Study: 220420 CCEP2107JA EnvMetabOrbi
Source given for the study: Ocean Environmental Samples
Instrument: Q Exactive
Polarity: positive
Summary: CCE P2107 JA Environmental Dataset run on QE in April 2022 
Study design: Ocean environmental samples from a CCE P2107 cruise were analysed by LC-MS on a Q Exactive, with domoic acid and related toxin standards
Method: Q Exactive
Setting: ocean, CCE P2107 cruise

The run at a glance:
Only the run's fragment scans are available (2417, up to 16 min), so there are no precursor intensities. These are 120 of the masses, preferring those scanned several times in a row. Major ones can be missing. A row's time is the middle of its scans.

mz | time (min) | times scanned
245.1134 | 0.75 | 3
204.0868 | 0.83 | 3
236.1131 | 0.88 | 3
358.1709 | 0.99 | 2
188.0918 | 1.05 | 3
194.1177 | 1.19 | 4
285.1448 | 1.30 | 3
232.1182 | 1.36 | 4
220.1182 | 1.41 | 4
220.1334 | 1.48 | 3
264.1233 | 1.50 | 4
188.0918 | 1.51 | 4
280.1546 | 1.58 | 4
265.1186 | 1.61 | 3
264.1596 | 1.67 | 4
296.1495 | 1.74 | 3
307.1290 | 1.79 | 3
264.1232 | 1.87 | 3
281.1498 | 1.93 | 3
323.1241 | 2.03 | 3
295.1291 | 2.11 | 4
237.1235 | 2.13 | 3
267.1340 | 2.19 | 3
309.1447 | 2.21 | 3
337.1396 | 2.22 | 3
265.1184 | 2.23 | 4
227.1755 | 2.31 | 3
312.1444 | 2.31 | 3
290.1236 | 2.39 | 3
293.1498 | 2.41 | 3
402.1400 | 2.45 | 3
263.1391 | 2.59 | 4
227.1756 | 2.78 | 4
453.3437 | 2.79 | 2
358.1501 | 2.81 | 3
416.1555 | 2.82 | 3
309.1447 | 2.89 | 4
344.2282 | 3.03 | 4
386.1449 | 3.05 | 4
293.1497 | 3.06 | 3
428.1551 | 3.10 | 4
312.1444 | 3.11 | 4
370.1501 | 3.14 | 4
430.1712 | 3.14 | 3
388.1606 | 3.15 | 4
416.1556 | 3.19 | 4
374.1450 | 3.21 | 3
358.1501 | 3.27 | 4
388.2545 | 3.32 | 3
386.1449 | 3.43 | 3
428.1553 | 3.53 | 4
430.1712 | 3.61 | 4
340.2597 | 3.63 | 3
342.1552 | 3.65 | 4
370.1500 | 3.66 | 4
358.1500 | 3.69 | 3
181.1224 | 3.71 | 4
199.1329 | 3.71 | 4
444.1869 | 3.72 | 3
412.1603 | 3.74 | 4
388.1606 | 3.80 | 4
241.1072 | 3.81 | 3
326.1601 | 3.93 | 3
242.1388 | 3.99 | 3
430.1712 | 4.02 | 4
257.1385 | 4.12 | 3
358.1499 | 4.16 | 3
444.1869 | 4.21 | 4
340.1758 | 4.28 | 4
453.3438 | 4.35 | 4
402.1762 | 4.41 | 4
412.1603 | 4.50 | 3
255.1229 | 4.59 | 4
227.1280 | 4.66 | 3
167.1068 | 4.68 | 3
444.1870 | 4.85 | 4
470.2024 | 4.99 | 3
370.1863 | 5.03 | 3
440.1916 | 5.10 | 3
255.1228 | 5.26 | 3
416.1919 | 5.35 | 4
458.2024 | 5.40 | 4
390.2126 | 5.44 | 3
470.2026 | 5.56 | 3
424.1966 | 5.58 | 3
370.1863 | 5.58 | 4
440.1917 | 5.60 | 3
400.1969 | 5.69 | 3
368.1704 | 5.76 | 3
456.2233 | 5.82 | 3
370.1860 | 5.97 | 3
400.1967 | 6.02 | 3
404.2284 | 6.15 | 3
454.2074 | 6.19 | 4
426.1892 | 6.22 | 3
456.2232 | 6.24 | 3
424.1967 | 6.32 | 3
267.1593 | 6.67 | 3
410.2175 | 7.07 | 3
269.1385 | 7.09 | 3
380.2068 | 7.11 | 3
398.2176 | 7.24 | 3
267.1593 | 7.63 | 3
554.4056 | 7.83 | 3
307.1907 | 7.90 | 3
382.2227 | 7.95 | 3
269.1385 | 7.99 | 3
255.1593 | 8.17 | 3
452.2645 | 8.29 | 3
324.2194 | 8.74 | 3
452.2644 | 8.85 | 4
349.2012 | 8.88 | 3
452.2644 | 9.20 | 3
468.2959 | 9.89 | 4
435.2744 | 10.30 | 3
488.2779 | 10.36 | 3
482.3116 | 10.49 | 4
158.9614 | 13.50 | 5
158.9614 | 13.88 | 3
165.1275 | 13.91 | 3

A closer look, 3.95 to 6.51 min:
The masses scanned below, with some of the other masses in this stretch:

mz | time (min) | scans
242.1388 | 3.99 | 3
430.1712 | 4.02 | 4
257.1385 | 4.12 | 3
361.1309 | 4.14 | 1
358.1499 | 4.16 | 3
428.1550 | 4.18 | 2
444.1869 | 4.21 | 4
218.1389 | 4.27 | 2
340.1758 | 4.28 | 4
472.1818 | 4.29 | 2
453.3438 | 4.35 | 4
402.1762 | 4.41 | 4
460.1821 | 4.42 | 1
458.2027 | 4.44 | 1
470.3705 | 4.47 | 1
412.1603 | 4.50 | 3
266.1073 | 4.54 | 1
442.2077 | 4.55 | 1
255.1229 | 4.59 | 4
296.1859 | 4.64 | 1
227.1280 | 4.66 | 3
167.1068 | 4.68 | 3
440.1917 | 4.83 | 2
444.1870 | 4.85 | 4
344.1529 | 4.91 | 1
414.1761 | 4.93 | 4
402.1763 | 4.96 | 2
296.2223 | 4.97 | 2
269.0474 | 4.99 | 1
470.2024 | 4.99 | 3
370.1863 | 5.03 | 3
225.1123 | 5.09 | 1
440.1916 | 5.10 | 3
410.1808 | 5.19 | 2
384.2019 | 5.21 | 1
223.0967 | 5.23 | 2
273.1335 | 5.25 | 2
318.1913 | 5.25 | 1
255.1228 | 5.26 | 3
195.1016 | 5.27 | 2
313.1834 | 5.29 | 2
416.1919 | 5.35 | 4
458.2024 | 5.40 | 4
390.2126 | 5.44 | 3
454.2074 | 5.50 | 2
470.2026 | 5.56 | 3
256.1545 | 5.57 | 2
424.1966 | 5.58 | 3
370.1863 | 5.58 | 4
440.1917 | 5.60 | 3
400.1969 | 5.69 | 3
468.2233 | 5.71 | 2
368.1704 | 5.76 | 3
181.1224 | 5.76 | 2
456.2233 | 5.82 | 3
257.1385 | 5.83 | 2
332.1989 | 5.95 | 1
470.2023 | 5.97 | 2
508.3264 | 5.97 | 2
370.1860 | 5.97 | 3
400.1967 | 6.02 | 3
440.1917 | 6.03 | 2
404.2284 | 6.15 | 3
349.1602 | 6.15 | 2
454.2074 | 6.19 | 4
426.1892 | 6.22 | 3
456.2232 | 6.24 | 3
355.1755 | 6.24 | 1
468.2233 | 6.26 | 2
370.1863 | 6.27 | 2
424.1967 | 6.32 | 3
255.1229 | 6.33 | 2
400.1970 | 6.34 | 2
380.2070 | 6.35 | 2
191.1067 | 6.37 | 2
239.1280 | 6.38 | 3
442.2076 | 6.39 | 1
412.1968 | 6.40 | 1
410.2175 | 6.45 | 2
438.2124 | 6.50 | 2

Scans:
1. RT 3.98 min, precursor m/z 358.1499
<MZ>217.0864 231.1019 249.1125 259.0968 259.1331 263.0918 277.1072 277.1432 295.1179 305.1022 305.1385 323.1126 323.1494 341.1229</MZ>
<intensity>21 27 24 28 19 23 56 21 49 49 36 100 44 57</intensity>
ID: Likely formula C16H20O8 ([M+NH4]+, ion C16H24NO8+).
Peak assignments:
- 341.1229 C16H21O8+
- 323.1126 C16H19O7+
- 305.1022 C16H17O6+
- 295.1179 C15H19O6+
- 277.1072 C15H17O5+
- 263.0918 C14H15O5+
- 259.0968 C15H15O4+
- 249.1125 C14H17O4+
- 231.1019 C14H15O3+
- 217.0864 C13H13O3+

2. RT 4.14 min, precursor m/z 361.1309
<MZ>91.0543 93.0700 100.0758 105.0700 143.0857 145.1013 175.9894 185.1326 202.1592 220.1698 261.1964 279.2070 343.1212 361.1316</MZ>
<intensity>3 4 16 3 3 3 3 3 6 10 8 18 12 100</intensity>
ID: Mass differences fit H2O to 343.1212. Small ions: 143.0857 C11H11+, 105.0700 C8H9+, 100.0758 C5H10NO+, 93.0700 C7H9+, 91.0543 C7H7+. No confident formula. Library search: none.

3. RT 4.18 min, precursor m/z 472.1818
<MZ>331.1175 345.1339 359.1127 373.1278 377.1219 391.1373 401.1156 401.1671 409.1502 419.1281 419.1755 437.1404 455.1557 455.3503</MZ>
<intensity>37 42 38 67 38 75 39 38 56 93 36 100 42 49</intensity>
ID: Likely formula C21H26O11 ([M+NH4]+, ion C21H30NO11+).

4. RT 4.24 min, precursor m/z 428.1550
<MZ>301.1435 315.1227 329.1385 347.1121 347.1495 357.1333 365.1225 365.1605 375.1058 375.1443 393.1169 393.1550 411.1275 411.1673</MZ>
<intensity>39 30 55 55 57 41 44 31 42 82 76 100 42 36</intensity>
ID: Likely formula C19H22O10 ([M+NH4]+, ion C19H26NO10+).
Peak assignments:
- 365.1225 C18H21O8+
- 347.1121 C18H19O7+
- 315.1227 C18H19O5+
- 301.1435 C18H21O4+

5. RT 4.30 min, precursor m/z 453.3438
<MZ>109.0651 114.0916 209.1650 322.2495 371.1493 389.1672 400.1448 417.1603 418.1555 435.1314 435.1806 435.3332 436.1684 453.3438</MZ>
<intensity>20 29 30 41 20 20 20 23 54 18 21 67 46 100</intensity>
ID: Composition C24H45N4O4+; not identified further. A better scan would help confirm this.

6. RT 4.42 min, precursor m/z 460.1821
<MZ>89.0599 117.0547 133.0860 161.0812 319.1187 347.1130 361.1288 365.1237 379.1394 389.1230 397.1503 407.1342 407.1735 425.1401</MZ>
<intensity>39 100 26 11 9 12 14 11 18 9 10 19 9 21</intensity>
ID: Likely formula C20H26O11 ([M+NH4]+, ion C20H30NO11+).
Peak assignments:
- 407.1342 C20H23O9+
- 397.1503 C19H25O9+
- 389.1230 C20H21O8+
- 379.1394 C19H23O8+
- 365.1237 C18H21O8+
- 361.1288 C19H21O7+
- 347.1130 C18H19O7+
- 319.1187 C17H19O6+
- 161.0812 C7H13O4+
- 117.0547 C5H9O3+
- 89.0599 C4H9O2+

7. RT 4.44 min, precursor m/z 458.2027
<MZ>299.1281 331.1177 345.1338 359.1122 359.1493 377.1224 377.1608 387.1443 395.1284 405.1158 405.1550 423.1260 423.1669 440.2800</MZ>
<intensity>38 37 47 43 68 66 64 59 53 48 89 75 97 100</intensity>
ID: Likely formula C21H28O10 ([M+NH4]+, ion C21H32NO10+).
Peak assignments:
- 405.1550 C21H25O8+
- 387.1443 C21H23O7+
- 377.1608 C20H25O7+
- 377.1224 C19H21O8+
- 359.1493 C20H23O6+
- 359.1122 C19H19O7+
- 345.1338 C19H21O6+
- 331.1177 C18H19O6+
- 299.1281 C18H19O4+

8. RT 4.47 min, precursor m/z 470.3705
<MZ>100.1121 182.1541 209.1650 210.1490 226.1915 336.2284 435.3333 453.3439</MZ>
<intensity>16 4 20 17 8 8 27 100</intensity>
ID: Tentatively O=C1CCCCC(=O)NCCCCCCNC(=O)CCCCC(=O)NCCCCCCN1 (C24H44N4O4, [M+NH4]+). Likely class: Lactams.
Peak assignments:
- 453.3439 C24H45N4O4+
- 435.3333 C24H43N4O3+
- 226.1915 C12H24N3O+
- 210.1490 C12H20NO2+
- 209.1650 C12H21N2O+
- 182.1541 C11H20NO+
- 100.1121 C6H14N+
Chance of each structure for C24H44N4O4 [M+NH4]+:
- O=C1CCCCC(=O)NCCCCCCNC(=O)CCCCC(=O)NCCCCCCN1: 68%
- something else: 32%

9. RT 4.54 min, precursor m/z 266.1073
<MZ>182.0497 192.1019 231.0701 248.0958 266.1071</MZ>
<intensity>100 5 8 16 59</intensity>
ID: [M+H]+ of C11H15N5OS, probably CSc1nc(NCC=C(C)CO)c2[nH]cnc2n1. Likely class: Imidazopyrimidines.
Peak assignments:
- 266.1071 precursor
- 248.0958 C11H14N5S+
- 231.0701 C11H11N4S+
- 182.0497 C6H8N5S+
Chance of each structure for C11H15N5OS [M+H]+:
- CSc1nc(NCC=C(C)CO)c2[nH]cnc2n1: 80%
- something else: 20%

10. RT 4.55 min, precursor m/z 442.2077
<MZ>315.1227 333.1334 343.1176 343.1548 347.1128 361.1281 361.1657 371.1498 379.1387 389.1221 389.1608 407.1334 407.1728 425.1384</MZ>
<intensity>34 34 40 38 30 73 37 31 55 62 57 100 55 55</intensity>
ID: Likely formula C21H28O9 ([M+NH4]+, ion C21H32NO9+).
Peak assignments:
- 389.1608 C21H25O7+
- 379.1387 C19H23O8+
- 371.1498 C21H23O6+
- 361.1657 C20H25O6+
- 361.1281 C19H21O7+
- 347.1128 C18H19O7+
- 343.1548 C20H23O5+
- 343.1176 C19H19O6+
- 333.1334 C18H21O6+
- 315.1227 C18H19O5+

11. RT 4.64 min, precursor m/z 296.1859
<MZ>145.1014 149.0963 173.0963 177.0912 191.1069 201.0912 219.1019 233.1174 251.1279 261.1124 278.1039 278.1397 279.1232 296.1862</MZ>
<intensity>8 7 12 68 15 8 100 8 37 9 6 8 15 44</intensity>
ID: Likely formula C16H22O4 ([M+NH4]+, ion C16H26NO4+).
Peak assignments:
- 296.1862 precursor
- 251.1279 C14H19O4+
- 233.1174 C14H17O3+
- 219.1019 C13H15O3+
- 201.0912 C13H13O2+
- 191.1069 C12H15O2+
- 177.0912 C11H13O2+

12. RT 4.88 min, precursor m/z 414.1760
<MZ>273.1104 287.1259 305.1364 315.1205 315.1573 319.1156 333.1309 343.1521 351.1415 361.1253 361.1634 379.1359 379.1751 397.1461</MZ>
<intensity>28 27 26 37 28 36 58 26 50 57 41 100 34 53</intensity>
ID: Composition C19H28NO9+; not identified further. A better scan would help confirm this.

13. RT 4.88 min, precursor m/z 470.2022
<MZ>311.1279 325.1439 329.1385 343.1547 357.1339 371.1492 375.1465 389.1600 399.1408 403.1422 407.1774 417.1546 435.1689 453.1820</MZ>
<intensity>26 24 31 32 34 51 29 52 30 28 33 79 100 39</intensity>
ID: Likely formula C22H28O10 ([M+NH4]+, ion C22H32NO10+).
Peak assignments:
- 417.1546 C22H25O8+
- 389.1600 C21H25O7+
- 371.1492 C21H23O6+
- 357.1339 C20H21O6+
- 343.1547 C20H23O5+
- 329.1385 C19H21O5+
- 325.1439 C20H21O4+
- 311.1279 C19H19O4+

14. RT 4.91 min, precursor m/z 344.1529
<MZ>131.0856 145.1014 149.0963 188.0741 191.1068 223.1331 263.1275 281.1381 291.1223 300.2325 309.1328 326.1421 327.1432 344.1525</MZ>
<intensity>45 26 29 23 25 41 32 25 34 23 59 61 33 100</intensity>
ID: Likely calcium adduct ion: CaC10H30N3O5S+.

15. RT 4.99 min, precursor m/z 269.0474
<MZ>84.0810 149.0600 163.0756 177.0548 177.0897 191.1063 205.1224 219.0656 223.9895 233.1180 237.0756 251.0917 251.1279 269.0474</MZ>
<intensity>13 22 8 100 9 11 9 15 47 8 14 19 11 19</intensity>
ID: Mass differences fit C2H7N to 223.9895. No confident formula. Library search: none.

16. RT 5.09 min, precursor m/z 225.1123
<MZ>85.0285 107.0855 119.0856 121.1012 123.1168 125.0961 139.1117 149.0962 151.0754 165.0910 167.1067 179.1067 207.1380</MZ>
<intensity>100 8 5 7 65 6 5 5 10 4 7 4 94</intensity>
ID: Likely formula C12H16O4 ([M+H]+, ion C12H17O4+).
Peak assignments:
- 179.1067 C11H15O2+
- 167.1067 C10H15O2+
- 165.0910 C10H13O2+
- 151.0754 C9H11O2+
- 139.1117 C9H15O+
- 125.0961 C8H13O+
- 123.1168 C9H15+
- 119.0856 C9H11+
- 107.0855 C8H11+
- 85.0285 C4H5O2+

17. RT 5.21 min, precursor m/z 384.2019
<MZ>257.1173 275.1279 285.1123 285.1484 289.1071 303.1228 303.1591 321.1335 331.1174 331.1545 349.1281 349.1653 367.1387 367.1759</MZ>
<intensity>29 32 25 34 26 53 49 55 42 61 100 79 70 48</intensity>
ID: Likely formula C19H26O7 ([M+NH4]+, ion C19H30NO7+).
Peak assignments:
- 367.1759 C19H27O7+
- 349.1653 C19H25O6+
- 331.1545 C19H23O5+
- 321.1335 C17H21O6+
- 303.1591 C18H23O4+
- 303.1228 C17H19O5+
- 289.1071 C16H17O5+
- 285.1484 C18H21O3+
- 285.1123 C17H17O4+
- 275.1279 C16H19O4+
- 257.1173 C16H17O3+

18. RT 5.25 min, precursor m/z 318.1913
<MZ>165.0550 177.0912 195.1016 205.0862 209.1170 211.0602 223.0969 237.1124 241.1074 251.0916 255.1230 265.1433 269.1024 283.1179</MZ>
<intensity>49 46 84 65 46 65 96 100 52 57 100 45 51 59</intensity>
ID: Likely formula C15H24O6 ([M+NH4]+, ion C15H28NO6+).
Peak assignments:
- 265.1433 C15H21O4+
- 255.1230 C13H19O5+
- 241.1074 C12H17O5+
- 237.1124 C13H17O4+
- 223.0969 C12H15O4+
- 209.1170 C12H17O3+
- 205.0862 C12H13O3+
- 165.0550 C9H9O3+

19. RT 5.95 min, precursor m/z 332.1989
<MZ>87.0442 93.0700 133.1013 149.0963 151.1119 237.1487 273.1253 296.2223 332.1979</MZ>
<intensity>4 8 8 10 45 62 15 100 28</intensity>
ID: Mass differences fit HCl to 296.2223, C3H9N to 273.1253. Small ions: 151.1119 C10H15O+, 93.0700 C7H9+. No confident formula. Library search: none.

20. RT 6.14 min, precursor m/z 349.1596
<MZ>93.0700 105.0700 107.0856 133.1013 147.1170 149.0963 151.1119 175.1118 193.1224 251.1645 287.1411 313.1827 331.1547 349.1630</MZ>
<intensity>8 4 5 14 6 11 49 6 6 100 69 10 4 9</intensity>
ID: Mass differences fit HCl to 313.1827. Small ions: 151.1119 C10H15O+, 147.1170 C11H15+, 93.0700 C7H9+. No confident formula. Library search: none.

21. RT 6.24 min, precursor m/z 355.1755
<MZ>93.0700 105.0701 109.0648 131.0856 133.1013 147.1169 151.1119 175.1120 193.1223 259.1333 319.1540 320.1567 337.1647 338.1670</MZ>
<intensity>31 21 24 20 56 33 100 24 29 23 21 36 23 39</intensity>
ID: Likely formula C18H26O7 ([M+H]+, ion C18H27O7+).
Peak assignments:
- 337.1647 C18H25O6+
- 319.1540 C18H23O5+
- 259.1333 C16H19O3+
- 193.1223 C12H17O2+
- 175.1120 C12H15O+
- 151.1119 C10H15O+
- 147.1169 C11H15+
- 109.0648 C7H9O+
- 105.0701 C8H9+
- 93.0700 C7H9+

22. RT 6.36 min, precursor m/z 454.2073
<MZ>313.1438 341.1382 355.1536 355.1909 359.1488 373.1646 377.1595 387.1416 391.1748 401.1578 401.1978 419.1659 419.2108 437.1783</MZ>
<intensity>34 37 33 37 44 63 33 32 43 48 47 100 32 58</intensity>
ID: Likely formula C22H28O9 ([M+NH4]+, ion C22H32NO9+).
Peak assignments:
- 391.1748 C21H27O7+
- 377.1595 C20H25O7+
- 373.1646 C21H25O6+
- 359.1488 C20H23O6+
- 355.1536 C21H23O5+
- 341.1382 C20H21O5+
- 313.1438 C19H21O4+

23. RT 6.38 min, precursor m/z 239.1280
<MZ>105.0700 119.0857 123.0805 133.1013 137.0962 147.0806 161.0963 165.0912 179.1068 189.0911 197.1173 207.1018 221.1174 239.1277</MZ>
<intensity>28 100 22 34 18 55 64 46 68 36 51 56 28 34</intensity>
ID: Likely formula C13H18O4 ([M+H]+, ion C13H19O4+).
Peak assignments:
- 239.1277 precursor
- 221.1174 C13H17O3+
- 207.1018 C12H15O3+
- 197.1173 C11H17O3+
- 189.0911 C12H13O2+
- 179.1068 C11H15O2+
- 165.0912 C10H13O2+
- 161.0963 C11H13O+
- 147.0806 C10H11O+
- 137.0962 C9H13O+
- 123.0805 C8H11O+
- 119.0857 C9H11+
- 105.0700 C8H9+

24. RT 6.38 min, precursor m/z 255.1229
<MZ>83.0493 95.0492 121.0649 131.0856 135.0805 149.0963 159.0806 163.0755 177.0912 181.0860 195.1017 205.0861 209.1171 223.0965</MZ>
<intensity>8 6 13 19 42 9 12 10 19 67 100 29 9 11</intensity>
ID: Likely formula C13H18O5 ([M+H]+, ion C13H19O5+).
Peak assignments:
- 223.0965 C12H15O4+
- 209.1171 C12H17O3+
- 205.0861 C12H13O3+
- 195.1017 C11H15O3+
- 181.0860 C10H13O3+
- 177.0912 C11H13O2+
- 163.0755 C10H11O2+
- 159.0806 C11H11O+
- 135.0805 C9H11O+
- 121.0649 C8H9O+
- 95.0492 C6H7O+
- 83.0493 C5H7O+

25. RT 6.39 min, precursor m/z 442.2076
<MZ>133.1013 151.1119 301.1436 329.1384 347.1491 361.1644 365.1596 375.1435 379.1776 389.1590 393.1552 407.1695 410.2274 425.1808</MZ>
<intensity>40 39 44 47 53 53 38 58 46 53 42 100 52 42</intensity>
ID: Likely formula C21H28O9 ([M+NH4]+, ion C21H32NO9+).
Peak assignments:
- 425.1808 C21H29O9+
- 407.1695 C21H27O8+
- 393.1552 C20H25O8+
- 389.1590 C21H25O7+
- 375.1435 C20H23O7+
- 365.1596 C19H25O7+
- 361.1644 C20H25O6+
- 347.1491 C19H23O6+
- 329.1384 C19H21O5+
- 301.1436 C18H21O4+
- 151.1119 C10H15O+

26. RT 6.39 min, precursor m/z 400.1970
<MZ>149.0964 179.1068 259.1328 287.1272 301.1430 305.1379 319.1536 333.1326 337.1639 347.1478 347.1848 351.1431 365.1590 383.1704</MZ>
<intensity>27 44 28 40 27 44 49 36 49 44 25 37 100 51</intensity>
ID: Likely formula C19H26O8 ([M+NH4]+, ion C19H30NO8+).
Peak assignments:
- 383.1704 C19H27O8+
- 365.1590 C19H25O7+
- 351.1431 C18H23O7+
- 337.1639 C18H25O6+
- 333.1326 C18H21O6+
- 319.1536 C18H23O5+
- 305.1379 C17H21O5+
- 301.1430 C18H21O4+
- 287.1272 C17H19O4+
- 259.1328 C16H19O3+
- 179.1068 C11H15O2+

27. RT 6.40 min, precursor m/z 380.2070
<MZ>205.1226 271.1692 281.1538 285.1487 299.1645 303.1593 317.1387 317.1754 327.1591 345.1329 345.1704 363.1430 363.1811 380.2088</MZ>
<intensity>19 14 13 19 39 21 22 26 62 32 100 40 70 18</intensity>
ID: Likely formula C20H26O6 ([M+NH4]+, ion C20H30NO6+).
Peak assignments:
- 380.2088 precursor
- 363.1811 C20H27O6+
- 345.1704 C20H25O5+
- 327.1591 C20H23O4+
- 317.1754 C19H25O4+
- 317.1387 C18H21O5+
- 303.1593 C18H23O4+
- 299.1645 C19H23O3+
- 285.1487 C18H21O3+
- 281.1538 C19H21O2+
- 271.1692 C18H23O2+
- 205.1226 C13H17O2+

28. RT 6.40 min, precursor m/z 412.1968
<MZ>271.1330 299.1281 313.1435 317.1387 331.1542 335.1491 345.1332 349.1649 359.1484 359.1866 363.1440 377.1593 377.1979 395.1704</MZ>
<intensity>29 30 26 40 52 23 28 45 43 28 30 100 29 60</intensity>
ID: Likely formula C20H26O8 ([M+NH4]+, ion C20H30NO8+). A better scan would help confirm this.
Peak assignments:
- 395.1704 C20H27O8+
- 377.1593 C20H25O7+
- 363.1440 C19H23O7+
- 359.1484 C20H23O6+
- 349.1649 C19H25O6+
- 345.1332 C19H21O6+
- 335.1491 C18H23O6+
- 331.1542 C19H23O5+
- 317.1387 C18H21O5+
- 313.1435 C19H21O4+
- 299.1281 C18H19O4+
- 271.1330 C17H19O3+

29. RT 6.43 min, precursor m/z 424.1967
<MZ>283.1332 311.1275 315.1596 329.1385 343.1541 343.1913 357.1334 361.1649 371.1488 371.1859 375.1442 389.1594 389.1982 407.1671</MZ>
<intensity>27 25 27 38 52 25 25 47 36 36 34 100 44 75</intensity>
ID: Likely formula C21H26O8 ([M+NH4]+, ion C21H30NO8+).
Peak assignments:
- 389.1594 C21H25O7+
- 375.1442 C20H23O7+
- 371.1488 C21H23O6+
- 361.1649 C20H25O6+
- 357.1334 C20H21O6+
- 343.1541 C20H23O5+
- 329.1385 C19H21O5+
- 315.1596 C19H23O4+
- 311.1275 C19H19O4+
- 283.1332 C18H19O3+

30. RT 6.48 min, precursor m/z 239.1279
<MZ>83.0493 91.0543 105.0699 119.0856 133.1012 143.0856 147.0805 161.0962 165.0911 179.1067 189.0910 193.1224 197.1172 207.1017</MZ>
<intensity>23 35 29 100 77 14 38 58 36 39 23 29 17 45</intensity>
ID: Composition C13H19O4+; not identified further.
Peak assignments:
- 207.1017 C12H15O3+
- 197.1172 C11H17O3+
- 193.1224 C12H17O2+
- 189.0910 C12H13O2+
- 179.1067 C11H15O2+
- 165.0911 C10H13O2+
- 161.0962 C11H13O+
- 147.0805 C10H11O+
- 143.0856 C11H11+
- 119.0856 C9H11+
- 105.0699 C8H9+
- 91.0543 C7H7+
- 83.0493 C5H7O+

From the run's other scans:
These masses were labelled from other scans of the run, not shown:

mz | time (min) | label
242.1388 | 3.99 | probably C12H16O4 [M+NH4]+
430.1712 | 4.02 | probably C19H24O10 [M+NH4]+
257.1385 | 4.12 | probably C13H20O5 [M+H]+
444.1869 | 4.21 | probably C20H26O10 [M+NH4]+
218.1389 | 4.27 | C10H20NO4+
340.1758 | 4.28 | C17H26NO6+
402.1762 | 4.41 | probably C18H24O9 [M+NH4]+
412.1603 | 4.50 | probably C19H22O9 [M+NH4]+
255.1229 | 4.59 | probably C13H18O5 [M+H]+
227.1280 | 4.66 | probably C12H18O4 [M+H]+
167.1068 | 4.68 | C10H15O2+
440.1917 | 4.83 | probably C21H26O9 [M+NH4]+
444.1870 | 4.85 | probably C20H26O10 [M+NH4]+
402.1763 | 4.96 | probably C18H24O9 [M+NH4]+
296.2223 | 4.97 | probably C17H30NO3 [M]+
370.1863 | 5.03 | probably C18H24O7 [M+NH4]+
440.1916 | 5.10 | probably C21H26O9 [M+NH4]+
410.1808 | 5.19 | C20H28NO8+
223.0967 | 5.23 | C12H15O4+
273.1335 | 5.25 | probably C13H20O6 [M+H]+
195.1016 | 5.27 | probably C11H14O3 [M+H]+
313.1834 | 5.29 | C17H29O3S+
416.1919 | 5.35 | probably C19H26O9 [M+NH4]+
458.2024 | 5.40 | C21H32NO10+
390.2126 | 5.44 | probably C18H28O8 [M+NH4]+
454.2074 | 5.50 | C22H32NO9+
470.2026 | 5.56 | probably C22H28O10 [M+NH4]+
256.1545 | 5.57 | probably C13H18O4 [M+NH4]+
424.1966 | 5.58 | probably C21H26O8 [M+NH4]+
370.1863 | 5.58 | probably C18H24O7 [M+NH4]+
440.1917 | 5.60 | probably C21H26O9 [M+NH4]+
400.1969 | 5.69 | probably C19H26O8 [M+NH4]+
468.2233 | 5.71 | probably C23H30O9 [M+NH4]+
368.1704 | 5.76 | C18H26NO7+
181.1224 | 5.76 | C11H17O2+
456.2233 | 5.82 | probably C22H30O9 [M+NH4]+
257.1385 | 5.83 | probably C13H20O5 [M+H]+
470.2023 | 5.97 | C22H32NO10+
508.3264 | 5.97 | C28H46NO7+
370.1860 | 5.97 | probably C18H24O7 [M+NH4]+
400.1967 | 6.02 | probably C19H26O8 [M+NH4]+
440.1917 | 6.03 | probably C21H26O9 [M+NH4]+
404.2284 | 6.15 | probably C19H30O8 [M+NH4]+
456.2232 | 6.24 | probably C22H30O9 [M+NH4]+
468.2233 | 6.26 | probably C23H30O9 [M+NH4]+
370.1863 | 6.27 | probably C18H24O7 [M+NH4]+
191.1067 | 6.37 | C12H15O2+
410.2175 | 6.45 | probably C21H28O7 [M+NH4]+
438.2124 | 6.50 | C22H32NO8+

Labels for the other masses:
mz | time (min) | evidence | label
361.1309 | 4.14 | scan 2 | unknown
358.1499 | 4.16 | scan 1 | probably C16H20O8 [M+NH4]+
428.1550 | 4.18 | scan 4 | probably C19H22O10 [M+NH4]+
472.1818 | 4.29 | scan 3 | probably C21H26O11 [M+NH4]+
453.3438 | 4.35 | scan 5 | probably C24H45N4O4+
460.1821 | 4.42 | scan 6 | probably C20H26O11 [M+NH4]+
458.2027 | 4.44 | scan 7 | probably C21H28O10 [M+NH4]+
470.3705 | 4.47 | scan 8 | tentatively O=C1CCCCC(=O)NCCCCCCNC(=O)CCCCC(=O)NCCCCCCN1, C24H44N4O4 [M+NH4]+, usually a lab contaminant
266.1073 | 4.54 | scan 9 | likely CSc1nc(NCC=C(C)CO)c2[nH]cnc2n1, C11H15N5OS [M+H]+
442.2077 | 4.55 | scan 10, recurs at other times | probably C21H28O9 [M+NH4]+ (perhaps background, or a peak's tail)
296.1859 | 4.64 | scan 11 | probably C16H22O4 [M+NH4]+
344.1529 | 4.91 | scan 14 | probably a calcium adduct ion
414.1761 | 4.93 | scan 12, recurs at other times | probably C19H28NO9+ (perhaps background, or a peak's tail)
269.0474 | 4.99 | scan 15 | unknown
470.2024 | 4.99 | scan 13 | probably C22H28O10 [M+NH4]+
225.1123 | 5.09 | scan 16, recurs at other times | probably C12H16O4 [M+H]+ (perhaps background, or a peak's tail)
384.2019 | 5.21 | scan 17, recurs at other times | probably C19H26O7 [M+NH4]+ (perhaps background, or a peak's tail)
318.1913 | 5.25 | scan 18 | probably C15H24O6 [M+NH4]+
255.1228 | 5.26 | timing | probably [M+H-H2O]+ of the molecule that gives 273.1335 (C13H20O6)
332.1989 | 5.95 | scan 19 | unknown
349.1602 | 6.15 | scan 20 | unknown
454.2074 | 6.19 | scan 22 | probably C22H28O9 [M+NH4]+
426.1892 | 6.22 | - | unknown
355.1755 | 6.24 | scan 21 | probably C18H26O7 [M+H]+
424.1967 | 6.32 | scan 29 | probably C21H26O8 [M+NH4]+
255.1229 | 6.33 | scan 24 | probably C13H18O5 [M+H]+
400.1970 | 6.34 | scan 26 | probably C19H26O8 [M+NH4]+
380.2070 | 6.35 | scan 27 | probably C20H26O6 [M+NH4]+
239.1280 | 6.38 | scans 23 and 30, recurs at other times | probably C13H18O4 [M+H]+ (perhaps background, or a peak's tail)
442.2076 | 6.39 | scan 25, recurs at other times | probably C21H28O9 [M+NH4]+ (perhaps background, or a peak's tail)
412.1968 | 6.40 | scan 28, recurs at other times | probably C20H26O8 [M+NH4]+ (perhaps background, or a peak's tail)

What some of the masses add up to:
- At 5.25 min, 2 masses probably come from one molecule, C13H20O6: 273.1335 [M+H]+ and 255.1228 [M+H-H2O]+.